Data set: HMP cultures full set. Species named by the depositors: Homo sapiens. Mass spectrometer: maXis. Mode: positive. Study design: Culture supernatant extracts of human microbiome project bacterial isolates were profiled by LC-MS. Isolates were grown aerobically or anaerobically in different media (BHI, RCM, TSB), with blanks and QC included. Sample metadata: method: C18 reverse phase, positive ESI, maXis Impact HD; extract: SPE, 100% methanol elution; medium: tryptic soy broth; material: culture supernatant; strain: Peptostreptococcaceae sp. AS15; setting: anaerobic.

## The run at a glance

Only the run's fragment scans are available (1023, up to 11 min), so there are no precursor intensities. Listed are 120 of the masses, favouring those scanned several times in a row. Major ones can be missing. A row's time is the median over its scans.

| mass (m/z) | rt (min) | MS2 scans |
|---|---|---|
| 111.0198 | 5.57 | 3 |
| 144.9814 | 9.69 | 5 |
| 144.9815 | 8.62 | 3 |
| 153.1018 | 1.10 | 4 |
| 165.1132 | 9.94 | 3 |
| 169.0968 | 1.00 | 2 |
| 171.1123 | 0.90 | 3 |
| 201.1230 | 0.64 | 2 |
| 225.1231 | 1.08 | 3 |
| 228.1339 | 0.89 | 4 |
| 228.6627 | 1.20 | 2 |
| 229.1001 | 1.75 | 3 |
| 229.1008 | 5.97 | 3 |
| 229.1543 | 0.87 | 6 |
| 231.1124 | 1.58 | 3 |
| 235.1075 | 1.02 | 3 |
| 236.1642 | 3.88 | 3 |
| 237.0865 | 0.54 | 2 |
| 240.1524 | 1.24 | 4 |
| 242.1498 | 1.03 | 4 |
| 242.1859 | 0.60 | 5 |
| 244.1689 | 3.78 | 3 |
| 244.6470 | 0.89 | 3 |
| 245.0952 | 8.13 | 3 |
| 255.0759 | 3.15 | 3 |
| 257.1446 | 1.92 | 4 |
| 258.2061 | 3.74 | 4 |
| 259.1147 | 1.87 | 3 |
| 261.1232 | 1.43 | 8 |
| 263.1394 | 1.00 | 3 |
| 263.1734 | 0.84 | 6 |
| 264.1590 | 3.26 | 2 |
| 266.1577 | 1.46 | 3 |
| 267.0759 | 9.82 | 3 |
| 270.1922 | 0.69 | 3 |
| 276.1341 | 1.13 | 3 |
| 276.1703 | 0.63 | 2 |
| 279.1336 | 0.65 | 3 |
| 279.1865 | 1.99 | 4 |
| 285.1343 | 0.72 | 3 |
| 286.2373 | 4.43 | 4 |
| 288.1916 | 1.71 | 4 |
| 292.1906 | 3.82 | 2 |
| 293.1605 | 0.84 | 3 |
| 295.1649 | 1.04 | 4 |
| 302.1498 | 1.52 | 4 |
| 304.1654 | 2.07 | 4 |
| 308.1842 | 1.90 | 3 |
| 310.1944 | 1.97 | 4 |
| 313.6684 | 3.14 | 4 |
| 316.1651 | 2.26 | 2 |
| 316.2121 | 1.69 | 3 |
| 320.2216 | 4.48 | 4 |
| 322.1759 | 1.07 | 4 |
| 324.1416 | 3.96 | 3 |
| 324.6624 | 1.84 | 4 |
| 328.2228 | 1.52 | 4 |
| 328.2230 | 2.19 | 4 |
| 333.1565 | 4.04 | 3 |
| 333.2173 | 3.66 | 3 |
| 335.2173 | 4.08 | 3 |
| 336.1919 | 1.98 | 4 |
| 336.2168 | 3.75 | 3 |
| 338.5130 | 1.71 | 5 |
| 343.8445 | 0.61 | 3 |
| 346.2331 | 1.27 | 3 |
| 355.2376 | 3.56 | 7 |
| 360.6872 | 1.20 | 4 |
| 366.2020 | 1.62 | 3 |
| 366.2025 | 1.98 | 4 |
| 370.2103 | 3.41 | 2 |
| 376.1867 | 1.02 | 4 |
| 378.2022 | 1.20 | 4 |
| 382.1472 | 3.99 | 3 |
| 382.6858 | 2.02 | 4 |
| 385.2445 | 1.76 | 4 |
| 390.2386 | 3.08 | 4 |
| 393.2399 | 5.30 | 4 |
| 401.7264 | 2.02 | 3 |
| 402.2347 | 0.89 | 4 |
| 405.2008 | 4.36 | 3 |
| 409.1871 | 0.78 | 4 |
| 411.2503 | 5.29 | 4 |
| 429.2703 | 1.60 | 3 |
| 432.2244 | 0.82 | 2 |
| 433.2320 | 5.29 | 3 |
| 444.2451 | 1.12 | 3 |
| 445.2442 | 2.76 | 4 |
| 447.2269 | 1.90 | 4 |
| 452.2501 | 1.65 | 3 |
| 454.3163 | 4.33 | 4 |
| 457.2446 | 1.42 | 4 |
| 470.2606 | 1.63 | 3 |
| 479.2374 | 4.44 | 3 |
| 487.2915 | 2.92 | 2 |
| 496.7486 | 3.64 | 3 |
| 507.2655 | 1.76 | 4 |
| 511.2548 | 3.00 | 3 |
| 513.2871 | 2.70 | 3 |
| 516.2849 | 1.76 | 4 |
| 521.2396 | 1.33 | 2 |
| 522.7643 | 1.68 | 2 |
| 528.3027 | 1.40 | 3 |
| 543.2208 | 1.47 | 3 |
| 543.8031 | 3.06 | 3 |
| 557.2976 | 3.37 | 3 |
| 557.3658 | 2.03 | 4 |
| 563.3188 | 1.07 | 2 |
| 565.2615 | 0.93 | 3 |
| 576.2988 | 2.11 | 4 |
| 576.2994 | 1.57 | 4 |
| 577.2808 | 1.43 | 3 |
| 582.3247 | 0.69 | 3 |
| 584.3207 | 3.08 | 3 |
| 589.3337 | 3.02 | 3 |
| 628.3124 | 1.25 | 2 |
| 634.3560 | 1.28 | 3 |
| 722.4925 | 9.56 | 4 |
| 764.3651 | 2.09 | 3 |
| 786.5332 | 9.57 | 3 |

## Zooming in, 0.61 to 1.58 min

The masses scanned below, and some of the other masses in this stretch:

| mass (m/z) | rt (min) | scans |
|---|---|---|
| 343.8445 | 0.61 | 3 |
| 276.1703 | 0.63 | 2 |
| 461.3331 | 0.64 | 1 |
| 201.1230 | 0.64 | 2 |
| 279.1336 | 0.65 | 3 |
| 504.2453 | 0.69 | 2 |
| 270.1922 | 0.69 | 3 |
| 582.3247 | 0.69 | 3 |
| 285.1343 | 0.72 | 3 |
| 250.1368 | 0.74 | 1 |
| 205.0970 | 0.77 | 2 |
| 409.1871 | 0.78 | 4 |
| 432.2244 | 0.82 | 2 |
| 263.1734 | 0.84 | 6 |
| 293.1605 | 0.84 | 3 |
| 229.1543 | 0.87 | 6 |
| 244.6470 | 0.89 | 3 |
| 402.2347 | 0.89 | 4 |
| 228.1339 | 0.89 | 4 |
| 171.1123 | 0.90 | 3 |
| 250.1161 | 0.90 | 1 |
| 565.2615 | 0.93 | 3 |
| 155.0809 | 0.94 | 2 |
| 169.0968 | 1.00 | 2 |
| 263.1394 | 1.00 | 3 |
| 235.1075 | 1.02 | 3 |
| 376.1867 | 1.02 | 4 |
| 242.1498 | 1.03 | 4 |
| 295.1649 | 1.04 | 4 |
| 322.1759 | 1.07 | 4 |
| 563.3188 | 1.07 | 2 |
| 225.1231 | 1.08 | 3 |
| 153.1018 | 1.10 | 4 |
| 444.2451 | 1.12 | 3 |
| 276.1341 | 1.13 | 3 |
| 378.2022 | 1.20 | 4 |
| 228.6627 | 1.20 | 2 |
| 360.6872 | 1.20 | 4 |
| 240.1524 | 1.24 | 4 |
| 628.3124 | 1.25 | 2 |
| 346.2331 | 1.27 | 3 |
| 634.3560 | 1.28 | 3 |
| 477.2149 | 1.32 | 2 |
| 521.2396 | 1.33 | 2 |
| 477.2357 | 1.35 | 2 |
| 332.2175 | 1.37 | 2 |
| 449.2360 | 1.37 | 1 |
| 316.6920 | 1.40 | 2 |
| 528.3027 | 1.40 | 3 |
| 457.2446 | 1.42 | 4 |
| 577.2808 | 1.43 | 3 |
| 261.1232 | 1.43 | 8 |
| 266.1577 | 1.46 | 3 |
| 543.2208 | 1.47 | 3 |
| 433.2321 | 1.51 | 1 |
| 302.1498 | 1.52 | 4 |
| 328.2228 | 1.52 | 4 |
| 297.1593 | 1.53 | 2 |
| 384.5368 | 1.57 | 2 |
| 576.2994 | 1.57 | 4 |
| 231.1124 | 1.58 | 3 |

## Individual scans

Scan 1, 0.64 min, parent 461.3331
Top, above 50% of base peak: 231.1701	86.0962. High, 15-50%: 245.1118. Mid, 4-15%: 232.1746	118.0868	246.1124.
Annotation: Ion formula C22H45N4O6+; adduct and structure open. Estimated probability 0.99. Class: Carboxylic acids and derivatives.
Assigned peaks: 245.1118 C10H17N2O5+; 231.1701 C11H23N2O3+; 118.0868 C5H12NO2+; 86.0962 C5H12N+

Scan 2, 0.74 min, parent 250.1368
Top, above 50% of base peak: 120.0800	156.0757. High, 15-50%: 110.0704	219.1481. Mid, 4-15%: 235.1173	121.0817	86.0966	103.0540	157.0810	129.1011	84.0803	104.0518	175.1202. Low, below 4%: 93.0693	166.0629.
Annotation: By mass alone: 110.0704 C5H8N3+, 103.0540 C8H7+, 86.0966 C5H12N+, 84.0803 C5H10N+. Commonly read as 110.0704 (histidine immonium), though other structures fit.

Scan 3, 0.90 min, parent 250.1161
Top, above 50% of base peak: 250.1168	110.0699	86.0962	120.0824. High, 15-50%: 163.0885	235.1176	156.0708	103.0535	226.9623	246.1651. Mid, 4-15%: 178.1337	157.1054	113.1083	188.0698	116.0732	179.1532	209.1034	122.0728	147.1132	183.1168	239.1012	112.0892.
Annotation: Ion formula C10H17N3NaO3+; adduct and structure open. This ion alone may not settle the call.

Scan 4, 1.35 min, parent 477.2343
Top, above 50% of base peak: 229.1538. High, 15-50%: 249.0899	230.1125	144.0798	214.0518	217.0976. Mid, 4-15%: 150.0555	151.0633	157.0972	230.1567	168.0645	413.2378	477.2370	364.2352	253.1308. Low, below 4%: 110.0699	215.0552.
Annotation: By mass alone: 168.0645 C8H10NO3+, 144.0798 C10H10N+.

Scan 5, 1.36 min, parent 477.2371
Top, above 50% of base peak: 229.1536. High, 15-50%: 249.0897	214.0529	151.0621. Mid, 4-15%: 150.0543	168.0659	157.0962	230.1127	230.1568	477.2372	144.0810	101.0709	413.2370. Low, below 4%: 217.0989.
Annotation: C20H37N4O7S+; most likely C20H36N4O7S as [M+H]+. No structure assigned. Estimated probability 0.90. Class: Polypeptides.
Possible structures for C20H36N4O7S [M+H]+ (probability): 8% CCC(C)C(NC(=O)C1CCCN1C(=O)C(CCS(C)=O)NC(=O)C(N)C(C)O)C(=O)O (in silico); 3% CC(C)CC(NC(=O)C1CCCN1C(=O)C(CCS(C)=O)NC(=O)C(N)C(C)O)C(=O)O (in silico); 89% none of these
Assigned peaks: 477.2372 C20H37N4O7S+ (precursor); 413.2370 C19H33N4O6+ (loss of CH4OS); 230.1127 C9H16N3O4+; 229.1536 C11H21N2O3+; 214.0529 C9H12NO3S+; 168.0659 C8H10NO3+; 157.0962 C7H13N2O2+; 151.0621 C8H9NO2+•; 150.0543 C8H8NO2+; 144.0810 C10H10N+; 101.0709 C4H9N2O+

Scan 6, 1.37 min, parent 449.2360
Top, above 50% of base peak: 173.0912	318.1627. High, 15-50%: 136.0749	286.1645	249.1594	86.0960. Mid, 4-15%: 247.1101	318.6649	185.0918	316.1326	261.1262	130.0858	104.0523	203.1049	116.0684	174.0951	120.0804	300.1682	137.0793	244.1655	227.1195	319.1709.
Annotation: Best ion formula, uncertain: C20H34N4NaO6+. This ion alone may not settle the call. Estimated probability 0.69.
Assigned peaks: 318.1627 C11H25N3NaO6+; 286.1645 C14H24NO5+; 249.1594 C14H21N2O2+; 247.1101 C18H15O+; 185.0918 C8H13N2O3+; 173.0912 C7H13N2O3+; 136.0749 C8H10NO+; 130.0858 C6H12NO2+; 86.0960 C5H12N+

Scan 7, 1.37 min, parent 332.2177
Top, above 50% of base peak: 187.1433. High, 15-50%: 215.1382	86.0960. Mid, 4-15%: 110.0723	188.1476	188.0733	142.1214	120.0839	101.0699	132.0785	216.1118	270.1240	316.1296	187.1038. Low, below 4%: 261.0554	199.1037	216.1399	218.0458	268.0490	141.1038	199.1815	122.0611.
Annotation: C15H30N3O5+; most likely C15H29N3O5 as [M+H]+. No structure assigned. Estimated probability 0.80. Class: Carboxylic acids and derivatives.
Assigned peaks: 216.1118 C12H14N3O+; 215.1382 C10H19N2O3+; 187.1433 C9H19N2O2+; 142.1214 C8H16NO+; 101.0699 C4H9N2O+; 86.0960 C5H12N+

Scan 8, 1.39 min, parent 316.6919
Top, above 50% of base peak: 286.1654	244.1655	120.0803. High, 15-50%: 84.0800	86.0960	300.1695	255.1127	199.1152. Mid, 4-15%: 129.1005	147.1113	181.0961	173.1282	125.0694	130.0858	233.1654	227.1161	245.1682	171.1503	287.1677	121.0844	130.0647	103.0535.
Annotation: By mass alone: 103.0535 C8H7+, 86.0960 C5H12N+, 84.0800 C5H10N+. Commonly read as 86.0960 (leucine or isoleucine immonium), 84.0800 (lysine or pipecolate immonium), though other structures fit.

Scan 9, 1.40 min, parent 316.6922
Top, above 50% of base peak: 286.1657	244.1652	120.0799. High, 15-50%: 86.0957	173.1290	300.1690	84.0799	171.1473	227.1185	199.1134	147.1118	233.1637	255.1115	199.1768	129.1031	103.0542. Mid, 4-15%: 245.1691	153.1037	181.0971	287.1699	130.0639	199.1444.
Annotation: By mass alone: 103.0542 C8H7+, 86.0957 C5H12N+. Commonly read as 86.0957 (leucine or isoleucine immonium), though other structures fit.

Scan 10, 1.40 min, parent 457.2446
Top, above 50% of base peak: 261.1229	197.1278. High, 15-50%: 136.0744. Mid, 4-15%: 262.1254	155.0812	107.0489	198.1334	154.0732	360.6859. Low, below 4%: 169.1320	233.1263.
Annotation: Tentatively Mabetailiamide, CC(C)C1NC(=O)C2CCCN2C(=O)C(Cc2ccc(O)cc2)NC(=O)C2CCCN2C1=O or a related isomer (C24H32N4O5, [M+H]+). Estimated probability 0.60. Class: Carboxylic acids and derivatives.
Assigned peaks: 261.1229 C14H17N2O3+; 197.1278 C10H17N2O2+; 155.0812 C7H11N2O2+; 136.0744 C8H10NO+; 107.0489 C7H7O+

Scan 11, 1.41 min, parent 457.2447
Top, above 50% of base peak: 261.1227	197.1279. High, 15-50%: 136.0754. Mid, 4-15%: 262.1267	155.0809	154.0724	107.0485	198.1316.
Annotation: Tentatively Mabetailiamide, CC(C)C1NC(=O)C2CCCN2C(=O)C(Cc2ccc(O)cc2)NC(=O)C2CCCN2C1=O or a related isomer (C24H32N4O5, [M+H]+). Estimated probability 0.60. Class: Carboxylic acids and derivatives.
Assigned peaks: 261.1227 C14H17N2O3+; 197.1279 C10H17N2O2+; 155.0809 C7H11N2O2+; 136.0754 C8H10NO+; 107.0485 C7H7O+

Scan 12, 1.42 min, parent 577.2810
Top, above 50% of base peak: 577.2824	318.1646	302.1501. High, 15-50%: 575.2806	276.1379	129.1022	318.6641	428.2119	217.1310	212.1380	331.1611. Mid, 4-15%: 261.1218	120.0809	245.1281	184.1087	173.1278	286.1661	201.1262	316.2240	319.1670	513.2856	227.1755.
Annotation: By mass alone: 173.1278 C8H17N2O2+, 129.1022 C6H13N2O+.

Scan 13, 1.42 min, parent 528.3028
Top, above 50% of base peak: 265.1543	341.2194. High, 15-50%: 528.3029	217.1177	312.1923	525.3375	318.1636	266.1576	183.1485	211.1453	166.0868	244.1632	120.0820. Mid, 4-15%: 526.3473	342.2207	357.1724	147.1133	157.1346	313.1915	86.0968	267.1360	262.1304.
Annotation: C24H42N5O8+; most likely C24H41N5O8 as [M+H]+. No structure assigned. Estimated probability 0.92. Class: Polypeptides. A better scan would help confirm this.
Assigned peaks: 528.3029 C24H42N5O8+ (precursor); 341.2194 C18H31NO5+•; 312.1923 C17H28O5+•; 265.1543 C14H21N2O3+; 217.1177 C9H17N2O4+; 183.1485 C10H19N2O+; 86.0968 C5H12N+

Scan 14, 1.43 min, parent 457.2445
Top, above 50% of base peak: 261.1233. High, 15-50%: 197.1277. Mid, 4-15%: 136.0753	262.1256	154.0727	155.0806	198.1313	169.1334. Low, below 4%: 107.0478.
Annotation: Tentatively Mabetailiamide, CC(C)C1NC(=O)C2CCCN2C(=O)C(Cc2ccc(O)cc2)NC(=O)C2CCCN2C1=O or a related isomer (C24H32N4O5, [M+H]+). Estimated probability 0.60. Class: Carboxylic acids and derivatives.
Assigned peaks: 261.1233 C14H17N2O3+; 197.1277 C10H17N2O2+; 169.1334 C9H17N2O+; 155.0806 C7H11N2O2+; 136.0753 C8H10NO+

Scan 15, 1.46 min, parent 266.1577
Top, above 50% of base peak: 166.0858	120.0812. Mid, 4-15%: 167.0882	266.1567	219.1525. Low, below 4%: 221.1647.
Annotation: Best ion formula, uncertain: C14H21N2O3+. What was isolated is the M+1 isotope of that ion. Estimated probability 0.75.

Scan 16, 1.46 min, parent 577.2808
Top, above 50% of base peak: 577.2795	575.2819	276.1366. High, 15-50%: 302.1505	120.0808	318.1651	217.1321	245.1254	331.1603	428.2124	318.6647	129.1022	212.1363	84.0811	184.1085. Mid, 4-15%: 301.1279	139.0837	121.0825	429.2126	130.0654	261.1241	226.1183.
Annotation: By mass alone: 129.1022 C6H13N2O+.

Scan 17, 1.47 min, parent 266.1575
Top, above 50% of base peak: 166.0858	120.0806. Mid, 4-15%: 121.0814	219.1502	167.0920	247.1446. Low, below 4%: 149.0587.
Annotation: C14H21N2O3+; most likely C14H20N2O3 as [M+H]+. No structure assigned. What was isolated is the M+1 isotope of that ion. Estimated probability 0.73.

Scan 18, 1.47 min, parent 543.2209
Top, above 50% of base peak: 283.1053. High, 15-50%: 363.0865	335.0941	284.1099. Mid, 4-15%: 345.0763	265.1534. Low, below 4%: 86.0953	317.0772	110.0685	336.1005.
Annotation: Ion formula C28H32N4NaO6+; adduct and structure open.

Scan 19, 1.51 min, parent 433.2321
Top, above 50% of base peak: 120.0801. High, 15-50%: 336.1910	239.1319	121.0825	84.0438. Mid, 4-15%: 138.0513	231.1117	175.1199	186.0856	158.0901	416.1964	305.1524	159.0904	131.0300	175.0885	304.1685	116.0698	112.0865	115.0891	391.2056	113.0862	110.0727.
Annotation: By mass alone: 116.0698 C5H10NO2+, 112.0865 C5H10N3+, 84.0438 C4H6NO+. Commonly read as 84.0438 (glutamate or glutamine fragment), though other structures fit.

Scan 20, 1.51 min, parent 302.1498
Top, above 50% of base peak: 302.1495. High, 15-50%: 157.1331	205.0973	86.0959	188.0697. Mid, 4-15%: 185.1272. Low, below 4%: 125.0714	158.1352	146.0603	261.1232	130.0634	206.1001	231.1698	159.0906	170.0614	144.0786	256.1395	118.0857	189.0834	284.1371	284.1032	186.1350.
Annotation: Ion formula C16H20N3O3+; adduct and structure open. Estimated probability 0.98. Class: Carboxylic acids and derivatives.
Assigned peaks: 302.1495 C16H20N3O3+ (precursor); 261.1232 C14H17N2O3+ (loss of C2H3N); 205.0973 C11H13N2O2+ (loss of C5H7NO); 188.0697 C11H10NO2+; 159.0906 C10H11N2+; 146.0603 C9H8NO+; 125.0714 C6H9N2O+; 118.0857 C5H12NO2+; 86.0959 C5H12N+

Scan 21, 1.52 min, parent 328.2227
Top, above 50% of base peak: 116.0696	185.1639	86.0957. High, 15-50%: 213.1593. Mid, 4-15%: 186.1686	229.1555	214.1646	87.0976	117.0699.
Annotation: C16H30N3O4+; most likely C16H29N3O4 as [M+H]+. No structure assigned. Estimated probability 0.97. Class: Carboxylic acids and derivatives.
Possible structures for C16H29N3O4 [M+H]+ (probability): 10% Ile-Val-Pro, CCC(C)C(N)C(=O)NC(C(=O)N1CCCC1C(=O)O)C(C)C; 8% Val-Ile-Pro, CCC(C)C(NC(=O)C(N)C(C)C)C(=O)N1CCCC1C(=O)O; 6% Leu-Val-Pro, CC(C)CC(N)C(=O)NC(C(=O)N1CCCC1C(=O)O)C(C)C; 4% Val-Leu-Pro, CC(C)CC(NC(=O)C(N)C(C)C)C(=O)N1CCCC1C(=O)O; 72% none of these
Assigned peaks: 213.1593 C11H21N2O2+; 185.1639 C10H21N2O+; 117.0699 C9H9+; 116.0696 C5H10NO2+; 86.0957 C5H12N+

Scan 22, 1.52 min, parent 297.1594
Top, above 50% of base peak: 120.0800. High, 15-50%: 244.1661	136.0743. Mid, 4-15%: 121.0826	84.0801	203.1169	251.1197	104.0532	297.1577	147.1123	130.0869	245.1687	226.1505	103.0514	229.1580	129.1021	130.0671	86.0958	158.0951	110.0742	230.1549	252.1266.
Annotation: By mass alone: 147.1123 C6H15N2O2+, 129.1021 C6H13N2O+, 84.0801 C5H10N+.

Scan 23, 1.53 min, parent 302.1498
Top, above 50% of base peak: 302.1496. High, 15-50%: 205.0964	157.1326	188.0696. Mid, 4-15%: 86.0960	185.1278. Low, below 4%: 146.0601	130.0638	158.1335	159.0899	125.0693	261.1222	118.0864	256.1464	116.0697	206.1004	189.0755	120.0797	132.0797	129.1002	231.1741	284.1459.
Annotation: Tentatively prolyltryptophan, O=C(O)C(Cc1c[nH]c2ccccc12)NC(=O)C1CCCN1 or a related isomer (C16H19N3O3, [M+H]+). Estimated probability 0.51. Class: Carboxylic acids and derivatives.
Possible structures for C16H19N3O3 [M+H]+ (probability): 41% prolyltryptophan, O=C(O)C(Cc1c[nH]c2ccccc12)NC(=O)C1CCCN1; 59% none of these
Assigned peaks: 302.1496 C16H20N3O3+ (precursor); 261.1222 C14H17N2O3+ (loss of C2H3N); 205.0964 C11H13N2O2+ (loss of C5H7NO); 188.0696 C11H10NO2+; 146.0601 C9H8NO+; 132.0797 C9H10N+; 130.0638 C9H8N+; 118.0864 C5H12NO2+; 116.0697 C5H10NO2+; 86.0960 C5H12N+

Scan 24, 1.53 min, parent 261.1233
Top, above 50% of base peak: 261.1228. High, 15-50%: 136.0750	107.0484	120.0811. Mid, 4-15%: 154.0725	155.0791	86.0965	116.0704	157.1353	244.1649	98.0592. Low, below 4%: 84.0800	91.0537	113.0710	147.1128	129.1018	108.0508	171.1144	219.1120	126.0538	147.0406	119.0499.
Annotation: Likely cyclo(tyrosyl-prolyl), O=C1NC(Cc2ccc(O)cc2)C(=O)N2CCCC12 or a close isomer (C14H16N2O3, [M+H]+). Estimated probability 0.86. Class: Carboxylic acids and derivatives.
Assigned peaks: 261.1228 C14H17N2O3+ (precursor); 219.1120 C12H15N2O2+ (loss of C2H2O); 154.0725 C7H10N2O2+•; 136.0750 C8H10NO+; 129.1018 C6H13N2O+; 126.0538 C6H8NO2+; 116.0704 C5H10NO2+; 113.0710 C5H9N2O+; 107.0484 C7H7O+; 98.0592 C5H8NO+; 91.0537 C7H7+; 86.0965 C5H12N+; 84.0800 C5H10N+

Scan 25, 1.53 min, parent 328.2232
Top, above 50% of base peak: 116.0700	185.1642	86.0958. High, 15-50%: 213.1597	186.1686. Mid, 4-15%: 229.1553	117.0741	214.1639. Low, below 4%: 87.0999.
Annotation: C16H30N3O4+; most likely C16H29N3O4 as [M+H]+. No structure assigned. Estimated probability 0.98. Class: Carboxylic acids and derivatives.
Possible structures for C16H29N3O4 [M+H]+ (probability): 10% Ile-Val-Pro, CCC(C)C(N)C(=O)NC(C(=O)N1CCCC1C(=O)O)C(C)C; 8% Val-Ile-Pro, CCC(C)C(NC(=O)C(N)C(C)C)C(=O)N1CCCC1C(=O)O; 6% Leu-Val-Pro, CC(C)CC(N)C(=O)NC(C(=O)N1CCCC1C(=O)O)C(C)C; 4% Val-Leu-Pro, CC(C)CC(NC(=O)C(N)C(C)C)C(=O)N1CCCC1C(=O)O; 72% none of these
Assigned peaks: 213.1597 C11H21N2O2+; 185.1642 C10H21N2O+; 116.0700 C5H10NO2+; 86.0958 C5H12N+

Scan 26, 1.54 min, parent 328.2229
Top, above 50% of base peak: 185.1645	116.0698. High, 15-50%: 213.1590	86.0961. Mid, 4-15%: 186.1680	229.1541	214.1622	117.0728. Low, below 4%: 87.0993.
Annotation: C16H30N3O4+; most likely C16H29N3O4 as [M+H]+. No structure assigned. Estimated probability 1.00. Class: Carboxylic acids and derivatives.
Possible structures for C16H29N3O4 [M+H]+ (probability): 29% Val-Leu-Pro, CC(C)CC(NC(=O)C(N)C(C)C)C(=O)N1CCCC1C(=O)O; 14% Val-Ile-Pro, CCC(C)C(NC(=O)C(N)C(C)C)C(=O)N1CCCC1C(=O)O; 6% Ile-Val-Pro, CCC(C)C(N)C(=O)NC(C(=O)N1CCCC1C(=O)O)C(C)C; 5% Leu-Val-Pro, CC(C)CC(N)C(=O)NC(C(=O)N1CCCC1C(=O)O)C(C)C; 46% none of these
Assigned peaks: 229.1541 C11H21N2O3+ (loss of C5H9NO); 213.1590 C11H21N2O2+; 185.1645 C10H21N2O+; 116.0698 C5H10NO2+; 86.0961 C5H12N+

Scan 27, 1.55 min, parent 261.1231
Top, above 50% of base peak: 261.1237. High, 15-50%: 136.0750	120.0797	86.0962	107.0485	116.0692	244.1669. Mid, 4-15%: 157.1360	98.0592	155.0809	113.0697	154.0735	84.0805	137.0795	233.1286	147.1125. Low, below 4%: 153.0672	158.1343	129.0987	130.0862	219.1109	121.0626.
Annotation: Likely cyclo(tyrosyl-prolyl), O=C1NC(Cc2ccc(O)cc2)C(=O)N2CCCC12 or a close isomer (C14H16N2O3, [M+H]+). Estimated probability 0.86. Class: Carboxylic acids and derivatives.
Assigned peaks: 261.1237 C14H17N2O3+ (precursor); 155.0809 C7H11N2O2+; 154.0735 C7H10N2O2+•; 136.0750 C8H10NO+; 130.0862 C6H12NO2+; 116.0692 C5H10NO2+; 113.0697 C5H9N2O+; 107.0485 C7H7O+; 98.0592 C5H8NO+; 86.0962 C5H12N+; 84.0805 C5H10N+

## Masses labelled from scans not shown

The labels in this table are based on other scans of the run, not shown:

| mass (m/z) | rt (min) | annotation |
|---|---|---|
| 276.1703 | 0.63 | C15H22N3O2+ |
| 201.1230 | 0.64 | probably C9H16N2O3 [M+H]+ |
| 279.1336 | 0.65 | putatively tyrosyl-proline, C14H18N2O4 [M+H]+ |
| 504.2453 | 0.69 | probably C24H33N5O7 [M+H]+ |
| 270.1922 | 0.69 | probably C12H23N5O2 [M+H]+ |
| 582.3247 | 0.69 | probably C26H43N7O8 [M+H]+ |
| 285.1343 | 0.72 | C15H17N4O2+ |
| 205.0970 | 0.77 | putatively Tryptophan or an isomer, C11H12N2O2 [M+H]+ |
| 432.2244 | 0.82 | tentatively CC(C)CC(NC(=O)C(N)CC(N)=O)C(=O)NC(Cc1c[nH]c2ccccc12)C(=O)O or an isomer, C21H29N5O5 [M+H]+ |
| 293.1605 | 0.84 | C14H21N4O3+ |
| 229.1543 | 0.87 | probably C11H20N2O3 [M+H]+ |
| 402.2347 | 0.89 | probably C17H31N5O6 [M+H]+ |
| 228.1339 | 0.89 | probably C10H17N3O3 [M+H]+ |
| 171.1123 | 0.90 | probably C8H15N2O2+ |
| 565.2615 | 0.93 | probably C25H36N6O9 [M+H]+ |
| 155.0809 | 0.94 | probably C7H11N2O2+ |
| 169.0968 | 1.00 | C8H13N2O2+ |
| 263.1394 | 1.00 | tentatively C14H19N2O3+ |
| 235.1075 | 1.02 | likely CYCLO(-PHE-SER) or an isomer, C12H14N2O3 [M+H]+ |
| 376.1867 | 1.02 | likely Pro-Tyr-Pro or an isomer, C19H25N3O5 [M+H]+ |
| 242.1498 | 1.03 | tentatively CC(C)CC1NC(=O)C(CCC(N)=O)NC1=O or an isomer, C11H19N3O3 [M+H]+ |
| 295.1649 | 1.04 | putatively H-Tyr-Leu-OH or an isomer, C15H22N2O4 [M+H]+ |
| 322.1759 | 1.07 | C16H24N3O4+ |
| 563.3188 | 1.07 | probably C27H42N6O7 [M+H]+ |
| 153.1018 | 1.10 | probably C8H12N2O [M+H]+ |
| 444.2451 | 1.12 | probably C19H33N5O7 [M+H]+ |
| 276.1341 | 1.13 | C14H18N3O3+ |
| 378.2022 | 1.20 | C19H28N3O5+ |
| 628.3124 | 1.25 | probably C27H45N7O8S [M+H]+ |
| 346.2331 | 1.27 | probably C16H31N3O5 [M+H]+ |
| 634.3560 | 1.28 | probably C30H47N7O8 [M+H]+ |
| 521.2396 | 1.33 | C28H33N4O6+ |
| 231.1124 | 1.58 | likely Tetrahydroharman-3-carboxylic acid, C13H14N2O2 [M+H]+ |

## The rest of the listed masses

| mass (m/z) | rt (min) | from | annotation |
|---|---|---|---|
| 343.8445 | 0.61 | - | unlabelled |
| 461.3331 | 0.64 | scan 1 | C22H45N4O6+ |
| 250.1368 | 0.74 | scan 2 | unlabelled |
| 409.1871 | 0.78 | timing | probably [2M+H]+ of the molecule that gives 205.0970 (putatively Tryptophan or an isomer) |
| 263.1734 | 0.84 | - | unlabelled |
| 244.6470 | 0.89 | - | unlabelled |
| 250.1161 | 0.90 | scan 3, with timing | probably [M+Na]+ of the molecule that gives 228.1339 (C10H17N3O3) |
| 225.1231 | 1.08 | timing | probably [M+H-NH3]+ of the molecule that gives 242.1498 (tentatively CC(C)CC1NC(=O)C(CCC(N)=O)NC1=O or an isomer) |
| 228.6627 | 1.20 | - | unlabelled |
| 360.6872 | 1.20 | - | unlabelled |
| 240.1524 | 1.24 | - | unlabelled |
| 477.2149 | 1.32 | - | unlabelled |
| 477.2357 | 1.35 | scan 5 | probably C20H36N4O7S [M+H]+ |
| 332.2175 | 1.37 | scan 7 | probably C15H29N3O5 [M+H]+ |
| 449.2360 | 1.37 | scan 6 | tentatively C20H34N4NaO6+ |
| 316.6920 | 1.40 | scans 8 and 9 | unlabelled |
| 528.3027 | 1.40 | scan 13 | probably C24H41N5O8 [M+H]+ |
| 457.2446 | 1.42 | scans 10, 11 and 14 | tentatively Mabetailiamide or an isomer, C24H32N4O5 [M+H]+ |
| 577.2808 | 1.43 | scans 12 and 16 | unlabelled |
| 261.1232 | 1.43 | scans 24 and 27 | likely cyclo(tyrosyl-prolyl) or an isomer, C14H16N2O3 [M+H]+ |
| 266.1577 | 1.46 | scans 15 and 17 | perhaps an isotope peak of C14H21N2O3+ |
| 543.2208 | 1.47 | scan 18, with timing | probably [2M+Na]+ of the molecule that gives 261.1232 (likely cyclo(tyrosyl-prolyl) or an isomer) |
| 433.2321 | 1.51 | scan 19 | unlabelled |
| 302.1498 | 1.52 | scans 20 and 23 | tentatively prolyltryptophan or an isomer, C16H19N3O3 [M+H]+ |
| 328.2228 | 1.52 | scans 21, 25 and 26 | probably C16H29N3O4 [M+H]+ |
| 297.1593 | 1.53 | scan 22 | unlabelled |
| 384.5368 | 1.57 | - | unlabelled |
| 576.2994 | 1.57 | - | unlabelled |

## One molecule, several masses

- At 0.77 min, 2 masses probably come from one molecule, putatively Tryptophan or an isomer (C11H12N2O2): 205.0970 [M+H]+ and 409.1871 [2M+H]+.
- At 0.89 min, 2 masses probably come from one molecule, C10H17N3O3: 228.1339 [M+H]+ and 250.1161 [M+Na]+.
- At 1.03 min, 2 masses probably come from one molecule, tentatively CC(C)CC1NC(=O)C(CCC(N)=O)NC1=O or an isomer (C11H19N3O3): 242.1498 [M+H]+ and 225.1231 [M+H-NH3]+.
- At 1.43 min, 2 masses probably come from one molecule, likely cyclo(tyrosyl-prolyl) or an isomer (C14H16N2O3): 261.1232 [M+H]+ and 543.2208 [2M+Na]+.